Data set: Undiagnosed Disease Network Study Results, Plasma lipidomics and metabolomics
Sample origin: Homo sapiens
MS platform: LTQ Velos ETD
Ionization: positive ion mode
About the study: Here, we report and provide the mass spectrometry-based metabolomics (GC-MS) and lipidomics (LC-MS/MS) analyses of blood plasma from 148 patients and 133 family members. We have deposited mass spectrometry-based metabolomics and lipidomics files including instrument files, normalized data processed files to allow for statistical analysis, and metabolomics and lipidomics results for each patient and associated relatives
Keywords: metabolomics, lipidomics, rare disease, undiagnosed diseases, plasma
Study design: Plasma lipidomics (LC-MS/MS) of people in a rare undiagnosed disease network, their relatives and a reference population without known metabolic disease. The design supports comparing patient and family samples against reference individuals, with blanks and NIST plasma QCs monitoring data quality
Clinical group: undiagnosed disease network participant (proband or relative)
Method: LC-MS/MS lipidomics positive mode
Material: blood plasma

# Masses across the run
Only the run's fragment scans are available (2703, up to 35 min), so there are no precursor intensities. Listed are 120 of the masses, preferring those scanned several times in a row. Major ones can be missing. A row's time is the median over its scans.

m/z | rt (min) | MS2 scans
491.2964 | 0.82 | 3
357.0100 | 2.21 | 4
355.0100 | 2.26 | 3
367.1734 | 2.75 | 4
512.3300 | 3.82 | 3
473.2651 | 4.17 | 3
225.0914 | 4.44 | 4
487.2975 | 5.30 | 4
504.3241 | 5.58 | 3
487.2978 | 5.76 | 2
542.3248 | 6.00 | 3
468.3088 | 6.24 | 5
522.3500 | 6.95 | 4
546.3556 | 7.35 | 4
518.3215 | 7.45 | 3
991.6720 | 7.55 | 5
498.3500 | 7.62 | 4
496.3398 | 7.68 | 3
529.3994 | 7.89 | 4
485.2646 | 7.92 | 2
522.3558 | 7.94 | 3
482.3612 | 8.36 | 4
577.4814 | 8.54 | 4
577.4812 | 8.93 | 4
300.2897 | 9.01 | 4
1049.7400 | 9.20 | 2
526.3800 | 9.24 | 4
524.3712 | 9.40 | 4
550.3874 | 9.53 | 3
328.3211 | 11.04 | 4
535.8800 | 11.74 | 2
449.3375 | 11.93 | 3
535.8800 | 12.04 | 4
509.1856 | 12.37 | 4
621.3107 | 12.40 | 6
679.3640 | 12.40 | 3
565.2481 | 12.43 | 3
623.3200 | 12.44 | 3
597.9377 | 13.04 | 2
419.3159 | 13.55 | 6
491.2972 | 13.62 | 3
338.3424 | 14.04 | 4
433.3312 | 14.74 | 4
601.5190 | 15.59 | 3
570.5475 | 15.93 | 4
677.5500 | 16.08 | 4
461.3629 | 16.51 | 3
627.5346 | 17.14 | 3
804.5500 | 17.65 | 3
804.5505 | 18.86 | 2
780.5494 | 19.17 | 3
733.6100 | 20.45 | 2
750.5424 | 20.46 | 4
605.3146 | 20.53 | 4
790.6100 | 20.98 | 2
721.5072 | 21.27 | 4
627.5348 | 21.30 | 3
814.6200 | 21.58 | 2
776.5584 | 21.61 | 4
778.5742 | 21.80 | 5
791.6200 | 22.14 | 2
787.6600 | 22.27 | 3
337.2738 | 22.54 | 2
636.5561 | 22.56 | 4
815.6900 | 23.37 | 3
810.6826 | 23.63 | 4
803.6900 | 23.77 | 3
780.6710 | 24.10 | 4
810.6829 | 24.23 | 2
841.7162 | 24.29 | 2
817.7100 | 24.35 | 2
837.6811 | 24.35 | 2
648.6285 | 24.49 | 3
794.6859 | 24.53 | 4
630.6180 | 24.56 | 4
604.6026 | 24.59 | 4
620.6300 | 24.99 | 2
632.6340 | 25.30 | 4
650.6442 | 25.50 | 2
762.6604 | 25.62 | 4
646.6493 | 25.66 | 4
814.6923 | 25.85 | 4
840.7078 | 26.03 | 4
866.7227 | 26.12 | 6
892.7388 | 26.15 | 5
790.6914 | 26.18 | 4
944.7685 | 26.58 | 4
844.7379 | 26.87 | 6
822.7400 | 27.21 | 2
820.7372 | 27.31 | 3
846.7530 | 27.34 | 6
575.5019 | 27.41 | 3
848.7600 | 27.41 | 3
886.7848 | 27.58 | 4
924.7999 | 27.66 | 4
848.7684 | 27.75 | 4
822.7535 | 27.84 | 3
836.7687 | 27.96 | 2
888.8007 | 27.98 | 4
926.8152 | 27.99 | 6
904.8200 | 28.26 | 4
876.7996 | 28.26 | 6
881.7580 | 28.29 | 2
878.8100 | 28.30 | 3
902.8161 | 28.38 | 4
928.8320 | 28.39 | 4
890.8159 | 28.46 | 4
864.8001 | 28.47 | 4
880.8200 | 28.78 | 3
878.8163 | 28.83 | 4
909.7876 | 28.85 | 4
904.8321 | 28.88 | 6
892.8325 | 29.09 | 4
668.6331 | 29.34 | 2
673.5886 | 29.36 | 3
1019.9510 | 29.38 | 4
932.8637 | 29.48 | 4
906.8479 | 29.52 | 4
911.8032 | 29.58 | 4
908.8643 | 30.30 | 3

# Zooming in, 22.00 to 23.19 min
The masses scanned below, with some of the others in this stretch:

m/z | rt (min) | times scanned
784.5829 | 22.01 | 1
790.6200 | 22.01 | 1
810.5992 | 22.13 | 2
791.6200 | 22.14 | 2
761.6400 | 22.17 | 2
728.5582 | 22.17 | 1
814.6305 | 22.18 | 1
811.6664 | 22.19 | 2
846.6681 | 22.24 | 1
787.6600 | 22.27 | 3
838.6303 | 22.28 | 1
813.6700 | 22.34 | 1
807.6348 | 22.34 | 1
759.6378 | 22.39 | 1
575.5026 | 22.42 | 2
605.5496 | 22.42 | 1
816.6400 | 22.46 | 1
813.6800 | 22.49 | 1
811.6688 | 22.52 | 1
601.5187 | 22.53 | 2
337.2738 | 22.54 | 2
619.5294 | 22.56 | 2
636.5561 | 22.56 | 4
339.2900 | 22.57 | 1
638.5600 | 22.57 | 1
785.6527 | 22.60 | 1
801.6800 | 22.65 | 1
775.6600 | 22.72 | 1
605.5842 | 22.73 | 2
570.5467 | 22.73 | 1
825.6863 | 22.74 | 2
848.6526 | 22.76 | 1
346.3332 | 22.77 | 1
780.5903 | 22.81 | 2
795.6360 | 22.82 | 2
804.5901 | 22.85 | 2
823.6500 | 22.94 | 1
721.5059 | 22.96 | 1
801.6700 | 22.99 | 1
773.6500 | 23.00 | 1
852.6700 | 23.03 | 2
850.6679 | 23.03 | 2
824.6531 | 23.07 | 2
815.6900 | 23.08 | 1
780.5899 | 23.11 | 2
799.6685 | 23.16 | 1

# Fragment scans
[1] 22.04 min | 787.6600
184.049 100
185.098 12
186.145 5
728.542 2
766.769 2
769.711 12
Likely the lipid SM 40:2;O2 (C45H89N2O6P, [M+H]+). What was isolated is the M+2 isotope of that ion.

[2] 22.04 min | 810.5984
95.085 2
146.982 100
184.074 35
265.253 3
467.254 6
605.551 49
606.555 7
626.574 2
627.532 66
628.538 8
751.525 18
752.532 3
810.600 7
The ion is C44H86NNaO8P+. A better scan would help confirm this.

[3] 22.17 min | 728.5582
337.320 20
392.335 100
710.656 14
The ion is C41H79NO7P+. A better scan would help confirm this.

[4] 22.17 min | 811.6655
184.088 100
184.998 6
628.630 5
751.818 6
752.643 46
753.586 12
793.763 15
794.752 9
Likely the lipid SM 42:3;O2 (C47H91N2O6P, [M+H]+). A better scan would help confirm this.

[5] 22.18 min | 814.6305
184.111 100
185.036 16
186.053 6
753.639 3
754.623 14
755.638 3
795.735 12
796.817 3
Fragments: 186.053 C4H13NO5P+, 185.036 C8H10O3P+, 184.111 C6H19NO3P+. Tentative composition C46H89NO8P+.

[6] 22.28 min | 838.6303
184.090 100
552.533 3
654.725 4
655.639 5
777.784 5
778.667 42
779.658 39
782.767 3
Tentative composition C48H89NO8P+. A better scan would help confirm this.

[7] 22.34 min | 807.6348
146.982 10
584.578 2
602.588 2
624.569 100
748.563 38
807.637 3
Tentatively the lipid SM 40:2;O2 (C45H89N2O6P, [M+Na]+).

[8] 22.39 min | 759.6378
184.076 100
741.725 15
C43H88N2O6P+; most likely C43H87N2O6P as [M+H]+. No structure assigned. Class: Sphingolipids.

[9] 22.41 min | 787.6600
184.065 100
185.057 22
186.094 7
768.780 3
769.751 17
Tentatively the lipid SM 40:2;O2 (C45H89N2O6P, [M+H]+). What was isolated is the M+2 isotope of that ion.

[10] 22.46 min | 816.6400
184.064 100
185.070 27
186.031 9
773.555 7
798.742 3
Tentative composition C46H89NO8P+. What was isolated is the M+2 isotope of that ion.

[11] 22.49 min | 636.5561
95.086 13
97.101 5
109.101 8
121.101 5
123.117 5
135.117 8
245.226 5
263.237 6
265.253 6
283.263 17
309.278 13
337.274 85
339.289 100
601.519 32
Fragment formulas: 601.519 C39H69O4+, 339.289 C21H39O3+, 337.274 C21H37O3+, 283.263 C18H35O2+. DG 18:1_18:2, C39H70O5, [M+NH4]+; diacylglycerol by its class-specific fragments.

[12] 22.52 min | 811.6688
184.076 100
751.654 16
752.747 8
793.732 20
Tentatively the lipid SM 42:3;O2 (C47H91N2O6P, [M+H]+).

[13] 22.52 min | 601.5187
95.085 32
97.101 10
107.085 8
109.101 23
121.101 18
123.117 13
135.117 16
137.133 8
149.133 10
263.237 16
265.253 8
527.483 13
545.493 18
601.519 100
Appears at about the same time as scan 11, and the two masses fit one molecule, C39H70O5, as [M+NH4]+ there and [M+H-H2O]+ here. So this ion is probably C39H69O4+.

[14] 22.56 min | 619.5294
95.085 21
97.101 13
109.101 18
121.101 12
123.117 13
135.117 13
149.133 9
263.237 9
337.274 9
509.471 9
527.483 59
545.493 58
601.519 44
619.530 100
Comes out with scan 11, and the two masses fit one molecule, C39H70O5, as [M+NH4]+ there and [M+H]+ here. That would make the ion C39H71O5+.

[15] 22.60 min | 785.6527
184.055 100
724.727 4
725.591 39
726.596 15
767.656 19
Tentative composition C45H90N2O6P+. A better scan would help confirm this. Some main peaks are unassigned, so the spectrum may be mixed.

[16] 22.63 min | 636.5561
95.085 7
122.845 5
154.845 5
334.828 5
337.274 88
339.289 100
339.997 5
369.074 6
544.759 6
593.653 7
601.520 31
[M+NH4]+ of DG 18:1_18:2, C39H70O5 (rule-based lipid annotation).

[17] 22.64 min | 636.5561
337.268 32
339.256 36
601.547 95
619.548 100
Tentative composition C39H74NO5+.

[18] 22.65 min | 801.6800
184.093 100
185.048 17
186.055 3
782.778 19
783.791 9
Tentative composition C46H92N2O6P+. What was isolated is the M+2 isotope of that ion.

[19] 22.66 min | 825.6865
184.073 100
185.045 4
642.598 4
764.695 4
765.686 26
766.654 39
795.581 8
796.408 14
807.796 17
Level 4: C48H94N2O6P+.

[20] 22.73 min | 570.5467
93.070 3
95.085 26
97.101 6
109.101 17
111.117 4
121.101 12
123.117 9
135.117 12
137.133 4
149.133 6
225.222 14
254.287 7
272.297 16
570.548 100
Tentative composition C35H72NO4+. A better scan would help confirm this.

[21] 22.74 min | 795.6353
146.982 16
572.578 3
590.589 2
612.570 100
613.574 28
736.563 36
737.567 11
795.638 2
C44H89N2NaO6P+; most likely C44H89N2O6P as [M+Na]+. No structure assigned. Class: Sphingolipids.

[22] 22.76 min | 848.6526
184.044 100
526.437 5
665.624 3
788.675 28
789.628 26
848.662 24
Tentative composition C50H91NO7P+. A better scan would help confirm this.

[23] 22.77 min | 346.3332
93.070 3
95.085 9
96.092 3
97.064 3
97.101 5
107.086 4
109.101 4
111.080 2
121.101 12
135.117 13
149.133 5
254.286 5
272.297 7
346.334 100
Ranked ion formulas (unconfirmed): C20H44NO3+, score 0.19. Small ions: 135.117 C10H15+, 121.101 C9H13+, 109.101 C8H13+, 97.101 C7H13+, 95.085 C7H11+.

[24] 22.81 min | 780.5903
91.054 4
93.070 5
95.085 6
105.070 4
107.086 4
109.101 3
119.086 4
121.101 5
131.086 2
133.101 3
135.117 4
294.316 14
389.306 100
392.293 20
The ion is C45H83NO7P+.

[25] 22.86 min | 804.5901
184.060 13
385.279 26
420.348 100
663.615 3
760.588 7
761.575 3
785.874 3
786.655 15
The ion is C47H83NO7P+. A better scan would help confirm this.

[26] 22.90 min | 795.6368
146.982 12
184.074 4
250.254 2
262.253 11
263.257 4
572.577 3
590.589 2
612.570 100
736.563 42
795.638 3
C44H89N2NaO6P+; most likely C44H89N2O6P as [M+Na]+. No structure assigned.

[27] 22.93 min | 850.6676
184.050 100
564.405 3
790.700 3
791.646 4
The ion is C50H93NO7P+. A better scan would help confirm this.

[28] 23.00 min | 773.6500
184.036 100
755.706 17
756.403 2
C44H90N2O6P+; most likely C44H89N2O6P as [M+H]+. No structure assigned. A better scan would help confirm this.

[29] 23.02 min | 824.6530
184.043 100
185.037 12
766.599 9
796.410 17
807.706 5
Tentative composition C48H91NO7P+.

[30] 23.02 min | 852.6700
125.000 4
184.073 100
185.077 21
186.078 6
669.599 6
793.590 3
Tentatively the lipid PC O-42:5 (C50H92NO7P, [M+H]+). What was isolated is the M+2 isotope of that ion.

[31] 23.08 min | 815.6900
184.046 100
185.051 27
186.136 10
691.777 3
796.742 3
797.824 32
Tentative composition C47H94N2O6P+. What was isolated is the M+2 isotope of that ion.

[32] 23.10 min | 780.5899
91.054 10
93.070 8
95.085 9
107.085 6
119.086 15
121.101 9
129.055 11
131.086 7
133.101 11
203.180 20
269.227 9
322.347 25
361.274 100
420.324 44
The ion is C45H83NO7P+.

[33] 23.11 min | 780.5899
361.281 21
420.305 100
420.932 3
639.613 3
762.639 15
Tentative composition C45H83NO7P+. A better scan would help confirm this.

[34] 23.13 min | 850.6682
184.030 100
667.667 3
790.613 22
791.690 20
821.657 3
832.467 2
Tentative composition C50H93NO7P+. A better scan would help confirm this.

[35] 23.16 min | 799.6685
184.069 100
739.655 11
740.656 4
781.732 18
Tentative composition C46H92N2O6P+.

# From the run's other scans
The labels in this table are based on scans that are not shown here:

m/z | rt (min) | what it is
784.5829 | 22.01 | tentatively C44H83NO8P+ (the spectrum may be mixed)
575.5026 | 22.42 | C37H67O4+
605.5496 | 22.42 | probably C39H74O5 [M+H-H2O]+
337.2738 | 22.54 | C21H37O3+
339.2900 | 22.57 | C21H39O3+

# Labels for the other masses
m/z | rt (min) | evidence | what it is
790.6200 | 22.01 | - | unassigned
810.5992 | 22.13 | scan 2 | probably C44H86NNaO8P+
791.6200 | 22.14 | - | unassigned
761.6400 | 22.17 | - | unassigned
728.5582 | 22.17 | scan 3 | probably C41H79NO7P+
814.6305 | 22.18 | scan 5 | tentatively C46H89NO8P+
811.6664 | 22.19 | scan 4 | likely SM 42:3;O2, C47H91N2O6P [M+H]+
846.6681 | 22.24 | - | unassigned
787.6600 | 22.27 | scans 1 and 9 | perhaps an isotope peak of C45H90N2O6P+
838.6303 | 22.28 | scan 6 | tentatively C48H89NO8P+
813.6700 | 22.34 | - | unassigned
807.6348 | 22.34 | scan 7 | tentatively SM 40:2;O2, C45H89N2O6P [M+Na]+
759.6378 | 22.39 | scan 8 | probably C43H87N2O6P [M+H]+
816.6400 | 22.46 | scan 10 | perhaps an isotope peak of C46H89NO8P+
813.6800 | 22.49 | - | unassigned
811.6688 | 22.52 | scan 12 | tentatively SM 42:3;O2, C47H91N2O6P [M+H]+
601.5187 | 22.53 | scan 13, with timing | probably [M+H-H2O]+ of the molecule that gives 636.5561 (DG 18:1_18:2)
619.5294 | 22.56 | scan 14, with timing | probably [M+H]+ of the molecule that gives 636.5561 (DG 18:1_18:2)
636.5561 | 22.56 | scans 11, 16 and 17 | DG 18:1_18:2, C39H70O5 [M+NH4]+
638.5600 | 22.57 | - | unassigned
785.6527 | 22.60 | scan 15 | tentatively C45H90N2O6P+ (the spectrum may be mixed)
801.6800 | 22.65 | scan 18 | perhaps an isotope peak of C46H92N2O6P+
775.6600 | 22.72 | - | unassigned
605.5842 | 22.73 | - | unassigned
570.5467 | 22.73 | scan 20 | tentatively C35H72NO4+
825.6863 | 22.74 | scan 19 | C48H94N2O6P+
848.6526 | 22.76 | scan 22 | tentatively C50H91NO7P+
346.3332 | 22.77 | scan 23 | unassigned
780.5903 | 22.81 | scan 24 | C45H83NO7P+
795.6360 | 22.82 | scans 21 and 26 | probably C44H89N2O6P [M+Na]+
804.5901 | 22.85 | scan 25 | probably C47H83NO7P+
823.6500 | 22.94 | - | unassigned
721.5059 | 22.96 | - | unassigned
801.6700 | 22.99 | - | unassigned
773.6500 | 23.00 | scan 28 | probably C44H89N2O6P [M+H]+
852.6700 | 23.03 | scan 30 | perhaps an isotope peak of C50H93NO7P+
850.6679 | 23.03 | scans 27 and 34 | probably C50H93NO7P+
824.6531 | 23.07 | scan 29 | tentatively C48H91NO7P+
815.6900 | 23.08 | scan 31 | perhaps an isotope peak of C47H94N2O6P+
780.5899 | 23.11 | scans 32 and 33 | C45H83NO7P+
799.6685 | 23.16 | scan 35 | tentatively C46H92N2O6P+

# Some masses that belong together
- At 22.56 min, 3 masses probably come from one molecule, DG 18:1_18:2 (C39H70O5): 636.5561 [M+NH4]+, 619.5294 [M+H]+ and 601.5187 [M+H-H2O]+.